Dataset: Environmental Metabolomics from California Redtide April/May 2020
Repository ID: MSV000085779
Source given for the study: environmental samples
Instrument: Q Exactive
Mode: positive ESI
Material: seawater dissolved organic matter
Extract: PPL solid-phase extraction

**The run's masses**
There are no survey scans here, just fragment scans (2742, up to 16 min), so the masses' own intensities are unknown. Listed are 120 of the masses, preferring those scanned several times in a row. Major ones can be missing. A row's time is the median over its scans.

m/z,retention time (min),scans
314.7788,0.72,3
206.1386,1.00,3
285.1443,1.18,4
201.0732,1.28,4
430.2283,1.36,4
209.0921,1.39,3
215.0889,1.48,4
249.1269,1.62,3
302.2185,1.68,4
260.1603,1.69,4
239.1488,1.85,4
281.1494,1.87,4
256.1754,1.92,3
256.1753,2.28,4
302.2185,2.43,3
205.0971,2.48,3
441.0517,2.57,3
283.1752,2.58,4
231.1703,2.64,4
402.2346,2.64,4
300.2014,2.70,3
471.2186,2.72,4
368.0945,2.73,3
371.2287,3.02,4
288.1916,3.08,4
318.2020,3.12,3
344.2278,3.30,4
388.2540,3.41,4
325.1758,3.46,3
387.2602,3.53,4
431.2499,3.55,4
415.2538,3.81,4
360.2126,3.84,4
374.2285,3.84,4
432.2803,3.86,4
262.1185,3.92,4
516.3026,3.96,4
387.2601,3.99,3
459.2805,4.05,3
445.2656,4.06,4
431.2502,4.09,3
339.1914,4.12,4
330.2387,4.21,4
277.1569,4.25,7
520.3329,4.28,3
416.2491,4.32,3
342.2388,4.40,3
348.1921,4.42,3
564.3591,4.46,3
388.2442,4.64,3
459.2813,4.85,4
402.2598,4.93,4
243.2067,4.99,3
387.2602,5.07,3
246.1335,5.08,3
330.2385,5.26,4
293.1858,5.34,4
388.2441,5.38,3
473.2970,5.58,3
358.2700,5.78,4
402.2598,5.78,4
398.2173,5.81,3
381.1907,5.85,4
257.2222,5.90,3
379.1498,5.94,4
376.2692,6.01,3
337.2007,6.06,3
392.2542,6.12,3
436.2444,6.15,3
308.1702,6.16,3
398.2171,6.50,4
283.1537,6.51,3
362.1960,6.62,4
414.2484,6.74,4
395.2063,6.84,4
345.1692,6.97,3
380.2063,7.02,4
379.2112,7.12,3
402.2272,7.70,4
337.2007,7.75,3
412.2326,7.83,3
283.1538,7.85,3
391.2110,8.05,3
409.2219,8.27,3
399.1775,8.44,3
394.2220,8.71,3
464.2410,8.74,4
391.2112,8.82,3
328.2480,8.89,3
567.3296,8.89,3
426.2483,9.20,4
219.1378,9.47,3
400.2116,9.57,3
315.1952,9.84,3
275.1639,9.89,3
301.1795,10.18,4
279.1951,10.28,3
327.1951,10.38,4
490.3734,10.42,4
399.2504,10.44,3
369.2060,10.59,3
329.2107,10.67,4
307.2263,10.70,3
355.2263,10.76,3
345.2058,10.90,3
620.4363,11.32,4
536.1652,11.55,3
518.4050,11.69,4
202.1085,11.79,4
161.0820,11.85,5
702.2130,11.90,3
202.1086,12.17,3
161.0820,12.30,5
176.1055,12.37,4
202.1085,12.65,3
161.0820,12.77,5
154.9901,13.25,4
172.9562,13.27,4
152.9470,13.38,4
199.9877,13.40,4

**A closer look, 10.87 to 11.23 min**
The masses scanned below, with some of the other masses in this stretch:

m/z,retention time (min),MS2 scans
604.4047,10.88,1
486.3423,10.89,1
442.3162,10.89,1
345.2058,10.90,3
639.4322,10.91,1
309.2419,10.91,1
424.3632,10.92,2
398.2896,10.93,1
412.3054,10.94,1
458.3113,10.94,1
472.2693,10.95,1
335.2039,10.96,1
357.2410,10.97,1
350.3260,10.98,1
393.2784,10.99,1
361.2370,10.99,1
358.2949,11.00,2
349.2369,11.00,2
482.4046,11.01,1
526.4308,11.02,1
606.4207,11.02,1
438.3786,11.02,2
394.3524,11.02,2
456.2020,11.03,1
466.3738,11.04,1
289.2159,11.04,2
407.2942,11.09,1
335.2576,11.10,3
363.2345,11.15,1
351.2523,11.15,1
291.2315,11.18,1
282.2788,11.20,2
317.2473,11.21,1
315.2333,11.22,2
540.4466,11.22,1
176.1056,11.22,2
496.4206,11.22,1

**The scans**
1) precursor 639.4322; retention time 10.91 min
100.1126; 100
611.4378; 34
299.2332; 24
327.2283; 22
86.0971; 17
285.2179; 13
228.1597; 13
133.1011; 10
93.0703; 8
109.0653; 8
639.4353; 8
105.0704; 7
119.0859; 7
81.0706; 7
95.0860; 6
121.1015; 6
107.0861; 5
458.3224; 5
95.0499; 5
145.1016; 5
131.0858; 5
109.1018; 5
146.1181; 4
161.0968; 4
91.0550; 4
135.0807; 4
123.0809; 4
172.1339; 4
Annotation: C33H59N4O8+; most likely C33H58N4O8 as [M+H]+. No structure assigned. Likely class: Peptidomimetics.
Peak formulas, by exact mass: 639.4353 precursor; 611.4378 C32H59N4O7+ (loss of CO); 458.3224 C23H44N3O6+; 327.2283 C17H31N2O4+; 299.2332 C16H31N2O3+; 285.2179 C15H29N2O3+; 228.1597 C12H22NO3+; 146.1181 C7H16NO2+; 119.0859 C9H11+; 109.1018 C8H13+; 109.0653 C7H9O+; 107.0861 C8H11+; 105.0704 C8H9+; 100.1126 C6H14N+; 95.0860 C7H11+; 95.0499 C6H7O+; 93.0703 C7H9+; 86.0971 C5H12N+; 81.0706 C6H9+

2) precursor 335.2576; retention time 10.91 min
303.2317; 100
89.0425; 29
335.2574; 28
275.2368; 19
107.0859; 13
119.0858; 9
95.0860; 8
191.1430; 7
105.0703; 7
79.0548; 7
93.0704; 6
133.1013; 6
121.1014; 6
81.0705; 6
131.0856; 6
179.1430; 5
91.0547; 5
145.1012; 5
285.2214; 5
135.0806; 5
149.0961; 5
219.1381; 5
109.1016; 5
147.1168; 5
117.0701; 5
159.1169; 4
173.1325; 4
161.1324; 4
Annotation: C21H35O3+; most likely C21H34O3 as [M+H]+. No structure assigned.
Peak formulas, by exact mass: 335.2574 precursor; 303.2317 C20H31O2+ (loss of CH4O); 285.2214 C20H29O+; 275.2368 C19H31O+ (loss of C2H4O2); 219.1381 C14H19O2+; 191.1430 C13H19O+; 179.1430 C12H19O+; 173.1325 C13H17+; 161.1324 C12H17+; 159.1169 C12H15+; 147.1168 C11H15+; 119.0858 C9H11+; 117.0701 C9H9+; 109.1016 C8H13+; 107.0859 C8H11+; 105.0703 C8H9+; 95.0860 C7H11+; 93.0704 C7H9+; 91.0547 C7H7+; 81.0705 C6H9+; 79.0548 C6H7+

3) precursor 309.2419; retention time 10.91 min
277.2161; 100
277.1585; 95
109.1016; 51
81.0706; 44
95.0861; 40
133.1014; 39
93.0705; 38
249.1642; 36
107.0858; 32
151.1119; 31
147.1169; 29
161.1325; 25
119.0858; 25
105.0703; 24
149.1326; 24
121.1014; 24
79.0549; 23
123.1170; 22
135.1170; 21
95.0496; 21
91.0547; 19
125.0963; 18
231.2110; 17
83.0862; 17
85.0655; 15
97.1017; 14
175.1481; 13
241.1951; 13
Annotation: The ion is C19H33O3+. Possibly formed in the source.
Peak formulas, by exact mass: 277.2161 C18H29O2+ (loss of CH4O); 241.1951 C18H25+; 231.2110 C17H27+ (loss of C2H6O3); 175.1481 C13H19+; 161.1325 C12H17+; 151.1119 C10H15O+; 149.1326 C11H17+; 147.1169 C11H15+; 135.1170 C10H15+; 125.0963 C8H13O+; 123.1170 C9H15+; 119.0858 C9H11+; 109.1016 C8H13+; 107.0858 C8H11+; 105.0703 C8H9+; 97.1017 C7H13+; 95.0861 C7H11+; 95.0496 C6H7O+; 93.0705 C7H9+; 91.0547 C7H7+; 85.0655 C5H9O+; 83.0862 C6H11+; 81.0706 C6H9+; 79.0549 C6H7+

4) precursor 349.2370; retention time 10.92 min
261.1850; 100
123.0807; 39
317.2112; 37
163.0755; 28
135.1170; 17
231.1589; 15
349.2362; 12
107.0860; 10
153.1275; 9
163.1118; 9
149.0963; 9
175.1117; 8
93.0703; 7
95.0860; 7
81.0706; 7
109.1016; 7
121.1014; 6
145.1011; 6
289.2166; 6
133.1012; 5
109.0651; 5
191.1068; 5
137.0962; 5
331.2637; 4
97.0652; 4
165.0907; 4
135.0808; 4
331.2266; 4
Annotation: The ion is C21H33O4+.
Peak formulas, by exact mass: 349.2362 precursor; 331.2266 C21H31O3+ (loss of H2O); 317.2112 C20H29O3+ (loss of CH4O); 289.2166 C19H29O2+ (loss of C2H4O2); 261.1850 C17H25O2+ (loss of C4H8O2); 231.1589 C12H23O4+; 191.1068 C12H15O2+; 175.1117 C12H15O+; 165.0907 C10H13O2+; 163.1118 C11H15O+; 163.0755 C10H11O2+; 153.1275 C10H17O+; 137.0962 C9H13O+; 135.1170 C10H15+; 109.1016 C8H13+; 109.0651 C7H9O+; 107.0860 C8H11+; 97.0652 C6H9O+; 95.0860 C7H11+; 93.0703 C7H9+; 81.0706 C6H9+

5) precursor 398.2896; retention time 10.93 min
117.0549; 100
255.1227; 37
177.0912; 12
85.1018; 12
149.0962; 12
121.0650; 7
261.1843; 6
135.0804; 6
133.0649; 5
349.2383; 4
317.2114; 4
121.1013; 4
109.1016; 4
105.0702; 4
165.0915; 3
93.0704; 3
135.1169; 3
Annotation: The ion is C22H40NO5+. Likely class: Phenol ethers.
Peak formulas, by exact mass: 349.2383 C21H33O4+; 317.2114 C20H29O3+; 255.1227 C13H19O5+; 177.0912 C11H13O2+; 133.0649 C9H9O+; 121.0650 C8H9O+; 117.0549 C5H9O3+; 85.1018 C6H13+

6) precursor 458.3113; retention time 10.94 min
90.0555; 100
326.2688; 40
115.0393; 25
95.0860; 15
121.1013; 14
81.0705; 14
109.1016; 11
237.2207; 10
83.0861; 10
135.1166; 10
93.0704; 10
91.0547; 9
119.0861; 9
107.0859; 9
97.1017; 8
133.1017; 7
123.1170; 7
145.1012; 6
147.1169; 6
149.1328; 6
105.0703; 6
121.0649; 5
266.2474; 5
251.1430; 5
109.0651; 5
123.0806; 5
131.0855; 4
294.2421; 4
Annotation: C24H44NO7+; most likely C24H43NO7 as [M+H]+. No structure assigned.
Peak formulas, by exact mass: 326.2688 C19H36NO3+; 294.2421 C18H32NO2+; 266.2474 C17H32NO+; 251.1430 C18H19O+; 237.2207 C16H29O+; 149.1328 C11H17+; 147.1169 C11H15+; 135.1166 C10H15+; 123.1170 C9H15+; 121.0649 C8H9O+; 119.0861 C9H11+; 115.0393 C5H7O3+; 109.1016 C8H13+; 109.0651 C7H9O+; 107.0859 C8H11+; 105.0703 C8H9+; 97.1017 C7H13+; 95.0860 C7H11+; 93.0704 C7H9+; 91.0547 C7H7+; 90.0555 C3H8NO2+; 83.0861 C6H11+; 81.0705 C6H9+

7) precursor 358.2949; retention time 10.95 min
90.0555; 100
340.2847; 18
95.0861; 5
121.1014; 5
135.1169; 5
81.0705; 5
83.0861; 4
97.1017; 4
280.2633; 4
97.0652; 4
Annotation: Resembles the [M+H]+ spectrum of 2-(3-hydroxyheptadecanamido)acetic acid (CCCCCCCCCCCCCCC(O)CC(=O)NCC(=O)O, m/z 344.2795); the precursor differs by +CH2. That gives C20H39NO4 ([M+H]+). Reads as one more CH2 (methylated form or homolog). The link is tentative.
Peak formulas, by exact mass: 340.2847 C20H38NO3+ (loss of H2O); 280.2633 C18H34NO+ (loss of C2H6O3); 135.1169 C10H15+; 97.1017 C7H13+; 97.0652 C6H9O+; 95.0861 C7H11+; 90.0555 C3H8NO2+; 83.0861 C6H11+; 81.0705 C6H9+

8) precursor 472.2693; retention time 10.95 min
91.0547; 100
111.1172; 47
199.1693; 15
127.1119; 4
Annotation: The ion is C27H38NO6+. Likely class: Benzene and substituted derivatives.
Peak formulas, by exact mass: 199.1693 C12H23O2+; 111.1172 C8H15+; 91.0547 C7H7+

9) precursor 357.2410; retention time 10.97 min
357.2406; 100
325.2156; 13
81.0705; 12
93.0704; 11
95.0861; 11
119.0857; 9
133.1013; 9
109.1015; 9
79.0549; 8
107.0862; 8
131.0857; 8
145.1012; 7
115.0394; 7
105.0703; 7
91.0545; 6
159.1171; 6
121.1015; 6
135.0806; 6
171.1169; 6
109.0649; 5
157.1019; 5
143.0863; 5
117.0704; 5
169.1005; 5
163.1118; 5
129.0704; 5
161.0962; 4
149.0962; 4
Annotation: The ion is C23H33O3+.
Peak formulas, by exact mass: 357.2406 precursor; 325.2156 C22H29O2+ (loss of CH4O); 171.1169 C13H15+; 169.1005 C13H13+; 163.1118 C11H15O+; 161.0962 C11H13O+; 159.1171 C12H15+; 157.1019 C12H13+; 143.0863 C11H11+; 129.0704 C10H9+; 119.0857 C9H11+; 117.0704 C9H9+; 115.0394 C5H7O3+; 109.1015 C8H13+; 109.0649 C7H9O+; 107.0862 C8H11+; 105.0703 C8H9+; 95.0861 C7H11+; 93.0704 C7H9+; 91.0545 C7H7+; 81.0705 C6H9+; 79.0549 C6H7+

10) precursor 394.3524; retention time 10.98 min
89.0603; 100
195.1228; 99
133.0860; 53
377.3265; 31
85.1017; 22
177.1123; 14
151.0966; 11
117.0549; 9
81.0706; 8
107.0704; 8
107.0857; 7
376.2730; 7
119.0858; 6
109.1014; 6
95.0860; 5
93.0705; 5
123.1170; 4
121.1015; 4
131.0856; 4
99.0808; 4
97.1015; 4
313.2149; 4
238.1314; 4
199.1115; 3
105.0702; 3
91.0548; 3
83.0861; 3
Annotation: C21H48NO5+; most likely C21H44O5 as [M+NH4]+. No structure assigned. Likely class: Organooxygen compounds.
Chance of each structure for C21H44O5 [M+NH4]+: 0.13 2-[2-[2-(2-tridecoxyethoxy)ethoxy]ethoxy]ethanol, CCCCCCCCCCCCCOCCOCCOCCOCCO; 0.06 2-[2-[2-(2-tridecan-7-yloxyethoxy)ethoxy]ethoxy]ethanol, CCCCCCC(CCCCCC)OCCOCCOCCOCCO; 0.04 CCCCCCCCCCCC(C)OCCOCCOCCOCCO (in silico); 0.77 something else
Peak formulas, by exact mass: 377.3265 C21H45O5+ (loss of NH3); 195.1228 C8H19O5+; 151.0966 C6H15O4+; 123.1170 C9H15+; 119.0858 C9H11+; 117.0549 C5H9O3+; 109.1014 C8H13+; 107.0857 C8H11+; 107.0704 C4H11O3+; 95.0860 C7H11+; 93.0705 C7H9+; 85.1017 C6H13+; 81.0706 C6H9+

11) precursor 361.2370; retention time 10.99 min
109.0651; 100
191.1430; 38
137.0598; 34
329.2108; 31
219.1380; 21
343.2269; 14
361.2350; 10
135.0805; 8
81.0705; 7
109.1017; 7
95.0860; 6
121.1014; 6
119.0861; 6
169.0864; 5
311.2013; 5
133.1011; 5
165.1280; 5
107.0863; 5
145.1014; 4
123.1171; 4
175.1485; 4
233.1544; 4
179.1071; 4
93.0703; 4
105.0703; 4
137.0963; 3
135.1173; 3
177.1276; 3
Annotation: The ion is C22H33O4+.
Peak formulas, by exact mass: 361.2350 precursor; 343.2269 C22H31O3+ (loss of H2O); 329.2108 C21H29O3+ (loss of CH4O); 311.2013 C21H27O2+; 219.1380 C14H19O2+; 191.1430 C13H19O+; 169.0864 C9H13O3+; 165.1280 C11H17O+; 137.0598 C8H9O2+; 119.0861 C9H11+; 109.1017 C8H13+; 109.0651 C7H9O+; 107.0863 C8H11+; 95.0860 C7H11+; 81.0705 C6H9+

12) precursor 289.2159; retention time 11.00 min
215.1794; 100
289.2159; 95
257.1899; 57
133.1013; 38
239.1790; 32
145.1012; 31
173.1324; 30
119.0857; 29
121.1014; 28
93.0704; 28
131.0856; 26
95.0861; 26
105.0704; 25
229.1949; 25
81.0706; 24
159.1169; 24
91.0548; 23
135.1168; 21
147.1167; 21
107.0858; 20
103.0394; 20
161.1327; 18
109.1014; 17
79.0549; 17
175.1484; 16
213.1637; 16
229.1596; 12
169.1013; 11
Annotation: The ion is C19H29O2+.
Peak formulas, by exact mass: 289.2159 precursor; 257.1899 C18H25O+ (loss of CH4O); 239.1790 C18H23+; 229.1949 C17H25+ (loss of C2H4O2); 229.1596 C16H21O+ (loss of C3H8O); 215.1794 C16H23+ (loss of C3H6O2); 213.1637 C16H21+ (loss of C3H8O2); 175.1484 C13H19+; 173.1324 C13H17+; 161.1327 C12H17+; 159.1169 C12H15+; 147.1167 C11H15+; 135.1168 C10H15+; 119.0857 C9H11+; 109.1014 C8H13+; 107.0858 C8H11+; 105.0704 C8H9+; 95.0861 C7H11+; 93.0704 C7H9+; 91.0548 C7H7+; 81.0706 C6H9+; 79.0549 C6H7+

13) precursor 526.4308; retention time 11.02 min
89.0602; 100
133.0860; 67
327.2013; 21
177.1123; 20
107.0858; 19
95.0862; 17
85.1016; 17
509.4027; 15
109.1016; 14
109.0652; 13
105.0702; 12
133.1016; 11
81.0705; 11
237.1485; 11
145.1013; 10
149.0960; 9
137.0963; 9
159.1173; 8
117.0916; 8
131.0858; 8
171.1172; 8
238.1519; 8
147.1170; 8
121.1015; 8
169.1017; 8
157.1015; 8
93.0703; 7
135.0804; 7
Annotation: Ion formula probably C27H60NO8+. Likely class: Organooxygen compounds.
Peak formulas, by exact mass: 327.2013 C14H31O8+; 237.1485 C14H21O3+; 171.1172 C13H15+; 169.1017 C13H13+; 159.1173 C12H15+; 157.1015 C12H13+; 147.1170 C11H15+; 137.0963 C9H13O+; 117.0916 C6H13O2+; 109.1016 C8H13+; 109.0652 C7H9O+; 107.0858 C8H11+; 105.0702 C8H9+; 95.0862 C7H11+; 93.0703 C7H9+; 85.1016 C6H13+; 81.0705 C6H9+

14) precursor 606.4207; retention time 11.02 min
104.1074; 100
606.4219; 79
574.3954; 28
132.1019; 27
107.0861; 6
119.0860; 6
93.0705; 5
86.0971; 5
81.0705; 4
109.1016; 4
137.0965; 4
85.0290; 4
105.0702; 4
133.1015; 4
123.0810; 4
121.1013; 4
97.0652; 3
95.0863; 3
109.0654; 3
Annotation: Formula candidates: C31H60NO10+ 0.75. If C31H60NO10+: assigned product ions: 574.3954 C30H56NO9+, 137.0965 C9H13O+, 119.0860 C9H11+, 109.1016 C8H13+, 107.0861 C8H11+, 105.0702 C8H9+, 93.0705 C7H9+, 85.0290 C4H5O2+, 81.0705 C6H9+. Losses from the precursor: CH4O to 574.3954.

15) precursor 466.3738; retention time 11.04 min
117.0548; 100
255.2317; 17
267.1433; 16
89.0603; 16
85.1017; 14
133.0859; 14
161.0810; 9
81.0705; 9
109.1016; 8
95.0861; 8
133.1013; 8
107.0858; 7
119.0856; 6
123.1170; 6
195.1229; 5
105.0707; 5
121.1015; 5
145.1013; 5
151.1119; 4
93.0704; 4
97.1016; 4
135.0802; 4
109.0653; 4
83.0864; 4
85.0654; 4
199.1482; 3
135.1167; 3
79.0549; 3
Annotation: Tentatively CCCCCCCCCCCCCOCCOCCOCCOCCOCC(=O)OC or a related isomer (C24H48O7, [M+NH4]+).
Peak formulas, by exact mass: 267.1433 C11H23O7+; 255.2317 C16H31O2+; 195.1229 C8H19O5+; 161.0810 C7H13O4+; 151.1119 C10H15O+; 123.1170 C9H15+; 119.0856 C9H11+; 117.0548 C5H9O3+; 109.1016 C8H13+; 107.0858 C8H11+; 105.0707 C8H9+; 97.1016 C7H13+; 95.0861 C7H11+; 93.0704 C7H9+; 85.1017 C6H13+; 81.0705 C6H9+

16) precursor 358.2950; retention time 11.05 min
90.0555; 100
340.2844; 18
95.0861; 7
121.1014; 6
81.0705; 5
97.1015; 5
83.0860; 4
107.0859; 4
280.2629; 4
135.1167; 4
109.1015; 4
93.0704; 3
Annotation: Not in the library, but it fragments like 2-(3-hydroxyheptadecanamido)acetic acid (CCCCCCCCCCCCCCC(O)CC(=O)NCC(=O)O) offset by +14.0157 = +CH2. That gives C20H39NO4 ([M+H]+). Most simply one more CH2 (methylated form or homolog), position undetermined. The scaffold is a hypothesis.
Peak formulas, by exact mass: 340.2844 C20H38NO3+ (loss of H2O); 280.2629 C18H34NO+ (loss of C2H6O3); 135.1167 C10H15+; 109.1015 C8H13+; 107.0859 C8H11+; 97.1015 C7H13+; 95.0861 C7H11+; 93.0704 C7H9+; 90.0555 C3H8NO2+; 83.0860 C6H11+; 81.0705 C6H9+

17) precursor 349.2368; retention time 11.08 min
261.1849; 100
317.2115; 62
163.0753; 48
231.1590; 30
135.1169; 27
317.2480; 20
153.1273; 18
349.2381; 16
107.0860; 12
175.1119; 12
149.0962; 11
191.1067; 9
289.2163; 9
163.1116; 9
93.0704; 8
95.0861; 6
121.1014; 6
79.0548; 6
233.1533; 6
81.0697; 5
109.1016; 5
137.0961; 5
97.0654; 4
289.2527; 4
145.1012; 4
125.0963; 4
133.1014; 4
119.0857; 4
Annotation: C21H33O4+; most likely C21H32O4 as [M+H]+. No structure assigned.
Peak formulas, by exact mass: 349.2381 precursor; 317.2115 C20H29O3+ (loss of CH4O); 289.2163 C19H29O2+ (loss of C2H4O2); 261.1849 C17H25O2+ (loss of C4H8O2); 233.1533 C15H21O2+; 231.1590 C12H23O4+; 191.1067 C12H15O2+; 175.1119 C12H15O+; 163.1116 C11H15O+; 163.0753 C10H11O2+; 153.1273 C10H17O+; 137.0961 C9H13O+; 135.1169 C10H15+; 125.0963 C8H13O+; 109.1016 C8H13+; 107.0860 C8H11+; 97.0654 C6H9O+; 95.0861 C7H11+; 93.0704 C7H9+; 81.0697 C6H9+; 79.0548 C6H7+

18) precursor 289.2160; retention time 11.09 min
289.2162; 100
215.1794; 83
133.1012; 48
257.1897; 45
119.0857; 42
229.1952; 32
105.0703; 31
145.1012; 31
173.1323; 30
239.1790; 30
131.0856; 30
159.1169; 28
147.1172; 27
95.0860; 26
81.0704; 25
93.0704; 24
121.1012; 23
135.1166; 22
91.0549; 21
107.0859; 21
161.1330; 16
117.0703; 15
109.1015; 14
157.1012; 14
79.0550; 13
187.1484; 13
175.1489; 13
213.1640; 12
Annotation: The ion is C19H29O2+.
Peak formulas, by exact mass: 289.2162 precursor; 257.1897 C18H25O+ (loss of CH4O); 239.1790 C18H23+; 229.1952 C17H25+ (loss of C2H4O2); 215.1794 C16H23+ (loss of C3H6O2); 213.1640 C16H21+ (loss of C3H8O2); 187.1484 C14H19+; 175.1489 C13H19+; 173.1323 C13H17+; 161.1330 C12H17+; 159.1169 C12H15+; 157.1012 C12H13+; 147.1172 C11H15+; 135.1166 C10H15+; 119.0857 C9H11+; 117.0703 C9H9+; 109.1015 C8H13+; 107.0859 C8H11+; 105.0703 C8H9+; 95.0860 C7H11+; 93.0704 C7H9+; 91.0549 C7H7+; 81.0704 C6H9+; 79.0550 C6H7+

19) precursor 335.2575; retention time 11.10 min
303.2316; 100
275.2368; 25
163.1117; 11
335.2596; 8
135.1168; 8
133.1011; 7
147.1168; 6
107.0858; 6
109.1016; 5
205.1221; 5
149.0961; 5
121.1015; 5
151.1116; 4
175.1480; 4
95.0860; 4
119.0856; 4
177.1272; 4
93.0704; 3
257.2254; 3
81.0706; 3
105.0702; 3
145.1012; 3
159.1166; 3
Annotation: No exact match. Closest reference: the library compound, C=C1CCC2C(C)(C)CCCC2(C)C1CCC(=CC(=O)OC)COC(C)=O ([M+H]+ 377.2686), shifted by -42.0106 (-C2H2O). That gives C21H34O3 ([M+H]+). Treat the relationship as a lead only.
Peak formulas, by exact mass: 335.2596 precursor; 303.2316 C20H31O2+ (loss of CH4O); 275.2368 C19H31O+ (loss of C2H4O2); 175.1480 C13H19+; 159.1166 C12H15+; 151.1116 C10H15O+; 147.1168 C11H15+; 135.1168 C10H15+; 119.0856 C9H11+; 109.1016 C8H13+; 107.0858 C8H11+; 105.0702 C8H9+; 95.0860 C7H11+; 93.0704 C7H9+; 81.0706 C6H9+

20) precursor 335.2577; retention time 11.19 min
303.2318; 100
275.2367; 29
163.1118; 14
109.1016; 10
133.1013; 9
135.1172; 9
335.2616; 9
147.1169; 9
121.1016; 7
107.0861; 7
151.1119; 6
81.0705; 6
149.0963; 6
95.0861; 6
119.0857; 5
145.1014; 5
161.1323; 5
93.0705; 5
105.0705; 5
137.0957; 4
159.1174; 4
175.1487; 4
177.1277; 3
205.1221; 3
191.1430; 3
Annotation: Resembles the [M+H]+ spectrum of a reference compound (C=C1CCC2C(C)(C)CCCC2(C)C1CCC(=CC(=O)OC)COC(C)=O, m/z 377.2686); the precursor differs by -C2H2O. Ion C21H35O3+, neutral C21H34O3. Reads as an acetyl group removed. Treat the relationship as a lead only.
Peak formulas, by exact mass: 335.2616 precursor; 303.2318 C20H31O2+ (loss of CH4O); 275.2367 C19H31O+ (loss of C2H4O2); 175.1487 C13H19+; 161.1323 C12H17+; 159.1174 C12H15+; 151.1119 C10H15O+; 147.1169 C11H15+; 137.0957 C9H13O+; 135.1172 C10H15+; 119.0857 C9H11+; 109.1016 C8H13+; 107.0861 C8H11+; 105.0705 C8H9+; 95.0861 C7H11+; 93.0705 C7H9+; 81.0705 C6H9+

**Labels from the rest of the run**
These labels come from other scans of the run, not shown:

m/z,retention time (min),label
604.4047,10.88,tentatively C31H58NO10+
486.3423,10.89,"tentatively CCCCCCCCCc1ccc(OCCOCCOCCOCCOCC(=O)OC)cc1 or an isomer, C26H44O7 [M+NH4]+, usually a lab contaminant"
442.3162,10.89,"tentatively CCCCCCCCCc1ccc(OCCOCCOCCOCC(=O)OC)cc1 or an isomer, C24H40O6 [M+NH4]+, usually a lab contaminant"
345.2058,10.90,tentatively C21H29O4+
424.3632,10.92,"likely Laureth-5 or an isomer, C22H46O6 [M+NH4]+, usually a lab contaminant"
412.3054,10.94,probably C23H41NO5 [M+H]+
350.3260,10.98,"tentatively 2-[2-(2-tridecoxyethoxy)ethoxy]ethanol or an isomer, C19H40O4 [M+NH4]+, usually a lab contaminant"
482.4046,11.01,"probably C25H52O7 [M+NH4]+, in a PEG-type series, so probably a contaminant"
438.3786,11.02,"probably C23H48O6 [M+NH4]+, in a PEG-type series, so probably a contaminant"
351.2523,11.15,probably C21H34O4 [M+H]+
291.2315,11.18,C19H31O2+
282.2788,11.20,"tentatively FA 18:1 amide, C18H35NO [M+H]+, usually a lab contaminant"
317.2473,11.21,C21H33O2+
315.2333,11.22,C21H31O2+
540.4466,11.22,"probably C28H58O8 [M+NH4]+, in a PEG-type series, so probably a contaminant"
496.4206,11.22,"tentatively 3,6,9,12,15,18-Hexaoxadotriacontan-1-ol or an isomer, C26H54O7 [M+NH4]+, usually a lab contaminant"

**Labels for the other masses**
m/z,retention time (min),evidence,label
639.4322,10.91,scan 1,probably C33H58N4O8 [M+H]+
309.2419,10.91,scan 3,C19H33O3+
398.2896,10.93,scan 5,C22H40NO5+
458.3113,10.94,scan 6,probably C24H43NO7 [M+H]+
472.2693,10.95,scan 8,C27H38NO6+
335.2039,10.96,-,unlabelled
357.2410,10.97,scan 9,C23H33O3+
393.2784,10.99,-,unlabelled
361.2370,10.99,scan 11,C22H33O4+
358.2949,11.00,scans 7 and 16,probably C20H39NO4 [M+H]+
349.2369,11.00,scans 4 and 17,probably C21H32O4 [M+H]+
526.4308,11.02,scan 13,"tentatively C27H60NO8+, in a PEG-type series, so probably a contaminant"
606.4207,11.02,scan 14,unlabelled
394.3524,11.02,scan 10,"probably C21H44O5 [M+NH4]+, in a PEG-type series, so probably a contaminant"
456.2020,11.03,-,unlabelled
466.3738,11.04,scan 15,"tentatively CCCCCCCCCCCCCOCCOCCOCCOCCOCC(=O)OC or an isomer, C24H48O7 [M+NH4]+, usually a lab contaminant"
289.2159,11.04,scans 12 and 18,C19H29O2+
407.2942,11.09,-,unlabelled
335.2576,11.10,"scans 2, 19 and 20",probably C21H34O3 [M+H]+
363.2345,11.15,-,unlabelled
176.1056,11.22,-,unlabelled